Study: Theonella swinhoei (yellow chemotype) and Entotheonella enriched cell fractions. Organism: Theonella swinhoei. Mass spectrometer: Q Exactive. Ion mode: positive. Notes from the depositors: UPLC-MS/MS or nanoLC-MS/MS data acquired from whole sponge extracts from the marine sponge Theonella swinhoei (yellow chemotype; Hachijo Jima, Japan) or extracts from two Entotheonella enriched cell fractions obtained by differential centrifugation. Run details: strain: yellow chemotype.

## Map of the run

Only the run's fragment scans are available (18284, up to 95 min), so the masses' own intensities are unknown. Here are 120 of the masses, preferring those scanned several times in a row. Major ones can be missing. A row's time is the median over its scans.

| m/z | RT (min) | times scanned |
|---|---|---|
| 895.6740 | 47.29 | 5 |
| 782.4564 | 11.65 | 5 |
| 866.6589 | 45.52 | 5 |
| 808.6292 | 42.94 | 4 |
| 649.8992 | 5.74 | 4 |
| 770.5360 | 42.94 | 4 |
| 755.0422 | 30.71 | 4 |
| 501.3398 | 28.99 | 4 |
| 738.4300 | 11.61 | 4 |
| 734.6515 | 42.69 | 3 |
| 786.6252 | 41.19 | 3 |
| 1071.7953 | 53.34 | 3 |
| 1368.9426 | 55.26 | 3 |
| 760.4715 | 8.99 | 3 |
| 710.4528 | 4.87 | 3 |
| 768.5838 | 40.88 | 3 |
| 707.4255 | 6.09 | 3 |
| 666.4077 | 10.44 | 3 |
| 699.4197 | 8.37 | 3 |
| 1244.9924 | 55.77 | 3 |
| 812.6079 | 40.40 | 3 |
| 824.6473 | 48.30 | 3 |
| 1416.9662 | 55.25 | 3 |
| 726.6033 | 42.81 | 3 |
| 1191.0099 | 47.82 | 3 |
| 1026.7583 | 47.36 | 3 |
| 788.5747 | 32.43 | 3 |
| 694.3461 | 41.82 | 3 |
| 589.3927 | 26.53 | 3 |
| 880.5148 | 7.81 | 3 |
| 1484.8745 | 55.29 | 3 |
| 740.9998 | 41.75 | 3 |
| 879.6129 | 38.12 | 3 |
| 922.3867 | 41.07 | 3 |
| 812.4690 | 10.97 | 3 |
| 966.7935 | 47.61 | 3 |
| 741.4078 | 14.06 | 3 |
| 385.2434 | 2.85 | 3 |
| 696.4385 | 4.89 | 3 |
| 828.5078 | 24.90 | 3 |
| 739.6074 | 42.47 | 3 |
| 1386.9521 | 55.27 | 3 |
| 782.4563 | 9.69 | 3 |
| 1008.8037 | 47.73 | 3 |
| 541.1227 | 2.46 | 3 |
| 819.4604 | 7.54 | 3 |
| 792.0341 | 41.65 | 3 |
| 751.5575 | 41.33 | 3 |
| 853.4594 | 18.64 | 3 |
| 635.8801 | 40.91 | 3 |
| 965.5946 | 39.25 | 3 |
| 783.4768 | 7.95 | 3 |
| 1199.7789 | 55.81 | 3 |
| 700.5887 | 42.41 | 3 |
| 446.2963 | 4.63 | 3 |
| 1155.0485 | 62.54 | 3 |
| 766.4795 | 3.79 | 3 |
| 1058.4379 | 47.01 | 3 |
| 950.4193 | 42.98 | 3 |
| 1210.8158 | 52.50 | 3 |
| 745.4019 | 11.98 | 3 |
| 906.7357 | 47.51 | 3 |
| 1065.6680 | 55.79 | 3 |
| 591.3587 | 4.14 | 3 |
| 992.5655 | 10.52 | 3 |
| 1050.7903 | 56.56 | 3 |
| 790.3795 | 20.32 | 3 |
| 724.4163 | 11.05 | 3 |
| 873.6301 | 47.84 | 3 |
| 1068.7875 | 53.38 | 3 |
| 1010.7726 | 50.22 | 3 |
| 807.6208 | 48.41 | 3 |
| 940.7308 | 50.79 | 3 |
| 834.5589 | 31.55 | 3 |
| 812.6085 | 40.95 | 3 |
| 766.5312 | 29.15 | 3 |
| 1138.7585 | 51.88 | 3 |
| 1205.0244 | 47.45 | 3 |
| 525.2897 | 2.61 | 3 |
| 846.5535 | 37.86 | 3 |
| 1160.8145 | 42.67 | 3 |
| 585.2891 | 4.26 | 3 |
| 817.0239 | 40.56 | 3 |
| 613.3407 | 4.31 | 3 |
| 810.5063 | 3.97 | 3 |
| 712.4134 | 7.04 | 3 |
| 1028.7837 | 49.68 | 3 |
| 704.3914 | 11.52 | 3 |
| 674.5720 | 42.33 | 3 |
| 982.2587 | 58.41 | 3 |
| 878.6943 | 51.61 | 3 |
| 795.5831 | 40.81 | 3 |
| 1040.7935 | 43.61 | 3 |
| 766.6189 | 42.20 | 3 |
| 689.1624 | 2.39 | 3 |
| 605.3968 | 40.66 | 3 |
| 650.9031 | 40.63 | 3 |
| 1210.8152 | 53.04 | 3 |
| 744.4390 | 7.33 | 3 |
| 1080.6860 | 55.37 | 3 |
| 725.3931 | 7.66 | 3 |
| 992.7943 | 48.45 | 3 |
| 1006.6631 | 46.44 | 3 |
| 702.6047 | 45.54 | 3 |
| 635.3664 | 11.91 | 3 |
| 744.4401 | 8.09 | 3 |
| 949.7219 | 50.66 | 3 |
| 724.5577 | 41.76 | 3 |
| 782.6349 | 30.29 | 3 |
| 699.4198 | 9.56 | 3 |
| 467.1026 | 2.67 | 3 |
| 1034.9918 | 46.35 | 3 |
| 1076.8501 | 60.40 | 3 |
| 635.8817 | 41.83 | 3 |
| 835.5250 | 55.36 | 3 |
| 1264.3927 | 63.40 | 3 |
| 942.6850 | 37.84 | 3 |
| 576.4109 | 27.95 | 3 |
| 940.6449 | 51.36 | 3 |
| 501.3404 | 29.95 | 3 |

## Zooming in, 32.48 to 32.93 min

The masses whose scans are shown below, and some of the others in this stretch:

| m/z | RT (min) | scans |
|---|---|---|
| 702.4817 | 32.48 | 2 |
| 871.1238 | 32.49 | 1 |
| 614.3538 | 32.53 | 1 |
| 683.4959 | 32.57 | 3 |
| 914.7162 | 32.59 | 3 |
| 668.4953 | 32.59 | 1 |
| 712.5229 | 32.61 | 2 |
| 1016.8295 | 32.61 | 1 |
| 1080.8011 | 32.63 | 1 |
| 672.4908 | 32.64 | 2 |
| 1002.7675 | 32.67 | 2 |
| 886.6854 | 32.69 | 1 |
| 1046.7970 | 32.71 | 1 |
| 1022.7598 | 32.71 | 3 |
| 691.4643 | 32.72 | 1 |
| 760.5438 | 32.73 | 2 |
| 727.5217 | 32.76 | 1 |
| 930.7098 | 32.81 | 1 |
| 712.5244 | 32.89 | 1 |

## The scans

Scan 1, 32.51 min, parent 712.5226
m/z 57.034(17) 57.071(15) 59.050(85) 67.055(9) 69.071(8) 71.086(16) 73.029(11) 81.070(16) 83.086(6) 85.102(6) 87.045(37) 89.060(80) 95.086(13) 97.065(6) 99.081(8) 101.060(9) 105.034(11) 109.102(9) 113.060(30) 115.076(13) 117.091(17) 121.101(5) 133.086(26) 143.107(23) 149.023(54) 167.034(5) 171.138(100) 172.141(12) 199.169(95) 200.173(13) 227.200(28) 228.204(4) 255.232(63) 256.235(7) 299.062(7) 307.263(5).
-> Small ions: 89.060 C4H9O2+, 87.045 C4H7O2+, 85.102 C6H13+, 83.086 C6H11+, 81.070 C6H9+, 73.029 C3H5O2+, 71.086 C5H11+, 69.071 C5H9+, 67.055 C5H7+, 59.050 C3H7O+, 57.071 C4H9+, 57.034 C3H5O+. Often a marker: 89.060 (polyethylene glycol unit); isomers are possible.

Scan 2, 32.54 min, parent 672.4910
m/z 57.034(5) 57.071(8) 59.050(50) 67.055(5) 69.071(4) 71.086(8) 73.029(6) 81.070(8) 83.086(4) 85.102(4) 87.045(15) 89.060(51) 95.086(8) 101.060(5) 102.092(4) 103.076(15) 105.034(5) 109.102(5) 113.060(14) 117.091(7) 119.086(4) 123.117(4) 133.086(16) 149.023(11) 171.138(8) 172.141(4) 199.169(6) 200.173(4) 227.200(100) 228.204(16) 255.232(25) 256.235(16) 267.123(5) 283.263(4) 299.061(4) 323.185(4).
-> Tentatively CCCCCCCCCCCC(=O)OCCOCCOCCOCCOCCOCCOCCOCCOCCOCCOC or a related isomer (C33H66O12, [M+NH4]+). Confidence 0.52.
Peak assignments: 267.123 C14H19O5+; 255.232 C16H31O2+; 227.200 C14H27O2+; 199.169 C12H23O2+; 171.138 C10H19O2+; 119.086 C9H11+; 117.091 C6H13O2+; 113.060 C6H9O2+; 109.102 C8H13+; 105.034 C7H5O+; 103.076 C5H11O2+; 101.060 C5H9O2+; 95.086 C7H11+; 89.060 C4H9O2+; 87.045 C4H7O2+; 85.102 C6H13+; 81.070 C6H9+; 73.029 C3H5O2+; 71.086 C5H11+; 69.071 C5H9+; 67.055 C5H7+; 59.050 C3H7O+; 57.071 C4H9+; 57.034 C3H5O+
Possible structures for C33H66O12 [M+NH4]+ (probability): CCCCCCCCCCCC(=O)OCCOCCOCCOCCOCCOCCOCCOCCOCCOCCOC: 0.40; none of these: 0.60

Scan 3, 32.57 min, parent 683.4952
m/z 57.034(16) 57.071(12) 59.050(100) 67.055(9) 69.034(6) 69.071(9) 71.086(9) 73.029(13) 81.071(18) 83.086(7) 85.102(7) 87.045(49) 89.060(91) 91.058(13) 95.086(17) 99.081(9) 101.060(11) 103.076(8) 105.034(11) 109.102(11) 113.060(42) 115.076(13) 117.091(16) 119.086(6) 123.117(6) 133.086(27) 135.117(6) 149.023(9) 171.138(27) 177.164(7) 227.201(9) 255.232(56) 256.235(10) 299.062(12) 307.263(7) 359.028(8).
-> Small ions: 89.060 C4H9O2+, 87.045 C4H7O2+, 85.102 C6H13+, 83.086 C6H11+, 81.071 C6H9+, 73.029 C3H5O2+, 71.086 C5H11+, 69.071 C5H9+, 67.055 C5H7+, 59.050 C3H7O+, 57.071 C4H9+, 57.034 C3H5O+. Often a marker: 89.060 (polyethylene glycol unit); isomers are possible.

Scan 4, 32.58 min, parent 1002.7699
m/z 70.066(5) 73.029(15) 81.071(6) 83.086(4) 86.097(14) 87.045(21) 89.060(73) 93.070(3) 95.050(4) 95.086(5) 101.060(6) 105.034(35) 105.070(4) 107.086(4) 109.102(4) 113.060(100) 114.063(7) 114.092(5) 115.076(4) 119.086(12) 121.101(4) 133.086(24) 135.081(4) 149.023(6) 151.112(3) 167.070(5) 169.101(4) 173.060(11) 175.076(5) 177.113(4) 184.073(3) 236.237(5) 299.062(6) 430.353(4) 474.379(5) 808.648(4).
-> Small ions: 89.060 C4H9O2+, 87.045 C4H7O2+, 86.097 C5H12N+, 81.071 C6H9+, 73.029 C3H5O2+. Often a marker: 89.060 (polyethylene glycol unit); isomers are possible.

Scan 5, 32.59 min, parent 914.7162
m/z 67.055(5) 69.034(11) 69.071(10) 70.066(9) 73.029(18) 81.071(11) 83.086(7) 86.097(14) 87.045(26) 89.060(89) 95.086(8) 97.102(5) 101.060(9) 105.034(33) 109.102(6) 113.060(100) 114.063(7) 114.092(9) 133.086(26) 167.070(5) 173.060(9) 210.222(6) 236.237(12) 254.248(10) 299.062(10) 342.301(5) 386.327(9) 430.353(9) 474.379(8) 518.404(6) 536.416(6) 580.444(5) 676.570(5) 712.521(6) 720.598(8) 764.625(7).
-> Small ions: 97.102 C7H13+, 89.060 C4H9O2+, 87.045 C4H7O2+, 86.097 C5H12N+, 83.086 C6H11+, 81.071 C6H9+, 73.029 C3H5O2+, 70.066 C4H8N+, 69.071 C5H9+, 67.055 C5H7+. Often a marker: 89.060 (polyethylene glycol unit); isomers are possible.

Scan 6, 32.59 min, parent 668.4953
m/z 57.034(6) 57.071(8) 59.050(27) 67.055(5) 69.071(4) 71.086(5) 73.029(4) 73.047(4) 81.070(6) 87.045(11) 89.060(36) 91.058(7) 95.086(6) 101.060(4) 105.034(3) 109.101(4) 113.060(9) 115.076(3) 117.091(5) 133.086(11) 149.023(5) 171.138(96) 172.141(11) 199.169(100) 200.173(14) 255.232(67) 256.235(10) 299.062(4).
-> Ion C34H70NO11+, likely [M+NH4]+ of C34H66O11; structure open. Confidence 0.89.
Peak assignments: 255.232 C16H31O2+; 199.169 C12H23O2+; 171.138 C10H19O2+; 117.091 C6H13O2+; 113.060 C6H9O2+; 95.086 C7H11+; 89.060 C4H9O2+; 87.045 C4H7O2+; 81.070 C6H9+; 73.029 C3H5O2+; 71.086 C5H11+; 67.055 C5H7+; 59.050 C3H7O+; 57.071 C4H9+; 57.034 C3H5O+
Possible structures for C34H66O11 [M+NH4]+ (probability): CCCCCCCCCC(=O)OCCOCCOCCOCCOCCOCCOCCOCCOC(=O)CCCCCCC: 0.52; CCCCCCCCCC(=O)OCCOCCOCCOCCOCCOCCOCCOCCOC(=O)C(CC)CCCC: 0.18; none of these: 0.30

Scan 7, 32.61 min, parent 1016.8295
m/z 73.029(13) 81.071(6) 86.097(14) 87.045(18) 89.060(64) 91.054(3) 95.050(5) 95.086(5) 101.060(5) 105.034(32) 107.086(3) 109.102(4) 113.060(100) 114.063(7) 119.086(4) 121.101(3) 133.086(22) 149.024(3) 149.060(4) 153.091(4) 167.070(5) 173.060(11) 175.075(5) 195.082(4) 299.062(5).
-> Small ions: 89.060 C4H9O2+, 87.045 C4H7O2+, 86.097 C5H12N+, 81.071 C6H9+, 73.029 C3H5O2+. Often a marker: 89.060 (polyethylene glycol unit); isomers are possible.

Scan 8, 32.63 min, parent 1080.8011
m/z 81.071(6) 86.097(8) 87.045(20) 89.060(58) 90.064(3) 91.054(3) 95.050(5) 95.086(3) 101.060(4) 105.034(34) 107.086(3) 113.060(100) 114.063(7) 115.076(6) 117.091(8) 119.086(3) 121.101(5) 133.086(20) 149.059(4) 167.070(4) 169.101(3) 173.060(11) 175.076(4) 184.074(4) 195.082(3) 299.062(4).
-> Small ions: 89.060 C4H9O2+, 87.045 C4H7O2+, 86.097 C5H12N+, 81.071 C6H9+. Often a marker: 89.060 (polyethylene glycol unit); isomers are possible.

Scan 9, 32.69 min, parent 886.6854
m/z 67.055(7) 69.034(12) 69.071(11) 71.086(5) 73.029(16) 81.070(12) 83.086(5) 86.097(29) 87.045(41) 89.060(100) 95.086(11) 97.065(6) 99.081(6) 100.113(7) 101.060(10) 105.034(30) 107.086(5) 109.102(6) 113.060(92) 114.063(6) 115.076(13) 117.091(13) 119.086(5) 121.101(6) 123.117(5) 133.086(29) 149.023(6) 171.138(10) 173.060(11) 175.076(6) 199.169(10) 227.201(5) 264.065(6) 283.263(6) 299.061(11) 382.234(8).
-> Small ions: 100.113 C6H14N+, 89.060 C4H9O2+, 87.045 C4H7O2+, 86.097 C5H12N+, 83.086 C6H11+, 73.029 C3H5O2+, 69.071 C5H9+, 67.055 C5H7+. Often a marker: 89.060 (polyethylene glycol unit), 86.097 (leucine or isoleucine immonium); isomers are possible.

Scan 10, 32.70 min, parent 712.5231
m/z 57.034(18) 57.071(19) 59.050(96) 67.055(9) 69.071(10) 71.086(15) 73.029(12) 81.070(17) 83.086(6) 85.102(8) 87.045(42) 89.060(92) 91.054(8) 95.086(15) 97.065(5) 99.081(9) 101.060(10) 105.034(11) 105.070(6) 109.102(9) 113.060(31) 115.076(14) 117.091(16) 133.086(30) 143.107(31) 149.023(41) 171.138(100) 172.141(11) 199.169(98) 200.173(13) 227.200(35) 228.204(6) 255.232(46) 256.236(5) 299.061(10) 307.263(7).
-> Small ions: 89.060 C4H9O2+, 87.045 C4H7O2+, 85.102 C6H13+, 83.086 C6H11+, 81.070 C6H9+, 73.029 C3H5O2+, 71.086 C5H11+, 69.071 C5H9+, 67.055 C5H7+, 59.050 C3H7O+, 57.071 C4H9+, 57.034 C3H5O+. Often a marker: 89.060 (polyethylene glycol unit); isomers are possible.

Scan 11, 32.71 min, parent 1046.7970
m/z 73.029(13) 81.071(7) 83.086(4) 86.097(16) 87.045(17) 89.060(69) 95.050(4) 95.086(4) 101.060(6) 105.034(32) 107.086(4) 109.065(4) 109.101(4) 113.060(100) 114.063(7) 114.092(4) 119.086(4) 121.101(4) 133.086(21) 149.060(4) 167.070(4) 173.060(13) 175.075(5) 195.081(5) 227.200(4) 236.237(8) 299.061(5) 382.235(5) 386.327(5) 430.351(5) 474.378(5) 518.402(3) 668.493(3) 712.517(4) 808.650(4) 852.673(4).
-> Small ions: 89.060 C4H9O2+, 87.045 C4H7O2+, 86.097 C5H12N+, 81.071 C6H9+, 73.029 C3H5O2+. Often a marker: 89.060 (polyethylene glycol unit), 86.097 (leucine or isoleucine immonium); isomers are possible.

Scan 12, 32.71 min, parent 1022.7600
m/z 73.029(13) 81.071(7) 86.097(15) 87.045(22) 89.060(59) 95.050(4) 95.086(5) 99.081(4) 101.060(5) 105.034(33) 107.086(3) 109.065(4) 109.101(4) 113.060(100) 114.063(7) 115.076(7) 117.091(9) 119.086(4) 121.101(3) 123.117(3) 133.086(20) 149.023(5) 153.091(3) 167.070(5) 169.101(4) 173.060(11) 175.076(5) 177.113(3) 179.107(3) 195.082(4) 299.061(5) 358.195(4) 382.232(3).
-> Ion formula probably C51H108NO18+. The call may need more than this one scan. Confidence 0.53.
Peak assignments: 175.076 C11H11O2+; 167.070 C9H11O3+; 119.086 C9H11+; 117.091 C6H13O2+; 115.076 C6H11O2+; 113.060 C6H9O2+; 105.034 C7H5O+; 101.060 C5H9O2+; 99.081 C6H11O+; 95.086 C7H11+; 95.050 C6H7O+; 89.060 C4H9O2+; 87.045 C4H7O2+; 81.071 C6H9+; 73.029 C3H5O2+

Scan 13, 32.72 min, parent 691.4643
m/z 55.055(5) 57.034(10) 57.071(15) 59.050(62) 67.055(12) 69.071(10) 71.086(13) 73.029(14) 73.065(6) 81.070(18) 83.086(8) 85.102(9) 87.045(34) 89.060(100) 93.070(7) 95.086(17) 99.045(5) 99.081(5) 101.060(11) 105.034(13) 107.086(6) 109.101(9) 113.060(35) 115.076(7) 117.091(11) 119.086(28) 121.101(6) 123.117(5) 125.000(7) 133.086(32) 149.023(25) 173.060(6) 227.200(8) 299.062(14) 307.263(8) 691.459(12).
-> Formula candidates: C36H67O12+, score 0.12. Small ions: 89.060 C4H9O2+, 87.045 C4H7O2+, 85.102 C6H13+, 83.086 C6H11+, 73.029 C3H5O2+, 71.086 C5H11+, 69.071 C5H9+, 67.055 C5H7+, 59.050 C3H7O+, 57.071 C4H9+, 57.034 C3H5O+, 55.055 C4H7+. Often a marker: 89.060 (polyethylene glycol unit); isomers are possible.

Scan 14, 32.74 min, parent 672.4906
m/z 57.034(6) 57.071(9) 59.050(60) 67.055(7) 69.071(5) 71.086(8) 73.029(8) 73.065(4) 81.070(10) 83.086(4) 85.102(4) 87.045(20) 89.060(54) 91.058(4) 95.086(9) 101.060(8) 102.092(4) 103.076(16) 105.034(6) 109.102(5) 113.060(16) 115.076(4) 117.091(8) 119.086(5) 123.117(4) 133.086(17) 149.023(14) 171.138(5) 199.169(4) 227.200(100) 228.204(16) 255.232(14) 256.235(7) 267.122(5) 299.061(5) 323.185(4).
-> Tentatively CCCCCCCCCCCC(=O)OCCOCCOCCOCCOCCOCCOCCOCCOCCOCCOC or a related isomer (C33H66O12, [M+NH4]+). Confidence 0.52.
Peak assignments: 267.122 C14H19O5+; 255.232 C16H31O2+; 227.200 C14H27O2+; 171.138 C10H19O2+; 119.086 C9H11+; 117.091 C6H13O2+; 113.060 C6H9O2+; 109.102 C8H13+; 105.034 C7H5O+; 103.076 C5H11O2+; 101.060 C5H9O2+; 95.086 C7H11+; 89.060 C4H9O2+; 87.045 C4H7O2+; 85.102 C6H13+; 81.070 C6H9+; 73.029 C3H5O2+; 71.086 C5H11+; 69.071 C5H9+; 67.055 C5H7+; 59.050 C3H7O+; 57.071 C4H9+; 57.034 C3H5O+
Possible structures for C33H66O12 [M+NH4]+ (probability): CCCCCCCCCCCC(=O)OCCOCCOCCOCCOCCOCCOCCOCCOCCOCCOC: 0.40; none of these: 0.60

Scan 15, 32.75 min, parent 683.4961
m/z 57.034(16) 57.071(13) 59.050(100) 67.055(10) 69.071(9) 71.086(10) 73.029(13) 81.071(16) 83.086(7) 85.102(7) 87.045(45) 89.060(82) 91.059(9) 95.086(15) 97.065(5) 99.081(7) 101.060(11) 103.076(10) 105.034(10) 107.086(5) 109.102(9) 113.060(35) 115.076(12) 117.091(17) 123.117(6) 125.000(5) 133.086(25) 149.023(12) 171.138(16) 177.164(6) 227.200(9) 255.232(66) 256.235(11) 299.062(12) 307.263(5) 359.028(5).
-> Small ions: 89.060 C4H9O2+, 87.045 C4H7O2+, 85.102 C6H13+, 83.086 C6H11+, 81.071 C6H9+, 73.029 C3H5O2+, 71.086 C5H11+, 69.071 C5H9+, 67.055 C5H7+, 59.050 C3H7O+, 57.071 C4H9+, 57.034 C3H5O+. Often a marker: 89.060 (polyethylene glycol unit); isomers are possible.

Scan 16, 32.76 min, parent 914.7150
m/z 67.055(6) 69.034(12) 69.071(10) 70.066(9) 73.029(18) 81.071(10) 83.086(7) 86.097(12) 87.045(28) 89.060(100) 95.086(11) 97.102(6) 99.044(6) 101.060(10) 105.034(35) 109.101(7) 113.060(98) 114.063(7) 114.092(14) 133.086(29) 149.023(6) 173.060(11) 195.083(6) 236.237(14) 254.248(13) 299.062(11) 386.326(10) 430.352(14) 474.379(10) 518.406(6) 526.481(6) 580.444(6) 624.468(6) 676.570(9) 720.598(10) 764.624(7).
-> Small ions: 97.102 C7H13+, 89.060 C4H9O2+, 87.045 C4H7O2+, 86.097 C5H12N+, 83.086 C6H11+, 81.071 C6H9+, 73.029 C3H5O2+, 70.066 C4H8N+, 69.071 C5H9+, 67.055 C5H7+. Often a marker: 89.060 (polyethylene glycol unit); isomers are possible.

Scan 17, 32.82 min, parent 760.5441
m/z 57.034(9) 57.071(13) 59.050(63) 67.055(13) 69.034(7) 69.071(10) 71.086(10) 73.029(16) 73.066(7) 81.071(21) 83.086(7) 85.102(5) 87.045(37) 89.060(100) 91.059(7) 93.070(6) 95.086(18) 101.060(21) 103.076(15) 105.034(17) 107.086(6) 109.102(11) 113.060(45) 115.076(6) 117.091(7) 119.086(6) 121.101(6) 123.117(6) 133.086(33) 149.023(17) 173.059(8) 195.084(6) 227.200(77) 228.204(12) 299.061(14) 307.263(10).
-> Tentatively CCCCCCCCCCCC(=O)OCCOCCOCCOCCOCCOCCOCCOCCOCCOCCOCCOCCOC or a related isomer (C37H74O14, [M+NH4]+). Confidence 0.51.
Peak assignments: 307.263 C20H35O2+; 227.200 C14H27O2+; 123.117 C9H15+; 121.101 C9H13+; 119.086 C9H11+; 117.091 C6H13O2+; 115.076 C6H11O2+; 113.060 C6H9O2+; 109.102 C8H13+; 107.086 C8H11+; 105.034 C7H5O+; 103.076 C5H11O2+; 101.060 C5H9O2+; 95.086 C7H11+; 93.070 C7H9+; 89.060 C4H9O2+; 87.045 C4H7O2+; 85.102 C6H13+; 83.086 C6H11+; 81.071 C6H9+; 73.066 C4H9O+; 73.029 C3H5O2+; 71.086 C5H11+; 69.071 C5H9+; 69.034 C4H5O+; 67.055 C5H7+; 59.050 C3H7O+; 57.071 C4H9+; 57.034 C3H5O+
Possible structures for C37H74O14 [M+NH4]+ (probability): CCCCCCCCCCCC(=O)OCCOCCOCCOCCOCCOCCOCCOCCOCCOCCOCCOCCOC: 0.33; none of these: 0.67

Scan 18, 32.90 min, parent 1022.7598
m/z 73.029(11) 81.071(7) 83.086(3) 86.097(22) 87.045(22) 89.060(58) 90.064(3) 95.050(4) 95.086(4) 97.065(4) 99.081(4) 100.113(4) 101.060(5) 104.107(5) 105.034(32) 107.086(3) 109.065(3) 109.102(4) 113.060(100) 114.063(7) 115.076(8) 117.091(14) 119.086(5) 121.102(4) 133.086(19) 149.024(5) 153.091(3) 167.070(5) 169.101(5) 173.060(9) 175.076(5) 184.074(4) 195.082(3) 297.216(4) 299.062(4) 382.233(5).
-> Ion formula probably C51H108NO18+. The call may need more than this one scan. Confidence 0.51.
Peak assignments: 175.076 C11H11O2+; 169.101 C13H13+; 167.070 C9H11O3+; 119.086 C9H11+; 117.091 C6H13O2+; 115.076 C6H11O2+; 113.060 C6H9O2+; 105.034 C7H5O+; 101.060 C5H9O2+; 99.081 C6H11O+; 95.050 C6H7O+; 89.060 C4H9O2+; 87.045 C4H7O2+; 81.071 C6H9+; 73.029 C3H5O2+

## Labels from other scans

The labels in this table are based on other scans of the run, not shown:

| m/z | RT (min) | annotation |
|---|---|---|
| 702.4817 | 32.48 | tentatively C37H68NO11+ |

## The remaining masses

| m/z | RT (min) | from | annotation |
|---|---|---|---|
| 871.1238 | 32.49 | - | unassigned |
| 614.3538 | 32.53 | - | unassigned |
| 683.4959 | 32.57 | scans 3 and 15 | unassigned |
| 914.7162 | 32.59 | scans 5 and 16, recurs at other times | unassigned (perhaps background, or a peak's tail) |
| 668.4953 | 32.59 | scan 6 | probably C34H66O11 [M+NH4]+ |
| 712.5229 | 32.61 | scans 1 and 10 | unassigned |
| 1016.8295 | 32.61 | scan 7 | unassigned |
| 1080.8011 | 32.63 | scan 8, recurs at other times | unassigned (perhaps background, or a peak's tail) |
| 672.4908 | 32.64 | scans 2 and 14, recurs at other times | tentatively CCCCCCCCCCCC(=O)OCCOCCOCCOCCOCCOCCOCCOCCOCCOCCOC or an isomer, C33H66O12 [M+NH4]+, usually a lab contaminant (perhaps background, or a peak's tail) |
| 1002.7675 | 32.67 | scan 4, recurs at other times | unassigned (perhaps background, or a peak's tail) |
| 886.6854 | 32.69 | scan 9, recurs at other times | unassigned (perhaps background, or a peak's tail) |
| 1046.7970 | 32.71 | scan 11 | unassigned |
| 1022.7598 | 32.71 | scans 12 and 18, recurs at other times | tentatively C51H108NO18+ (perhaps background, or a peak's tail) |
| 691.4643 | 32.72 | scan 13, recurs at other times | unassigned (perhaps background, or a peak's tail) |
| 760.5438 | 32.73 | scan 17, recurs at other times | tentatively CCCCCCCCCCCC(=O)OCCOCCOCCOCCOCCOCCOCCOCCOCCOCCOCCOCCOC or an isomer, C37H74O14 [M+NH4]+, usually a lab contaminant (perhaps background, or a peak's tail) |
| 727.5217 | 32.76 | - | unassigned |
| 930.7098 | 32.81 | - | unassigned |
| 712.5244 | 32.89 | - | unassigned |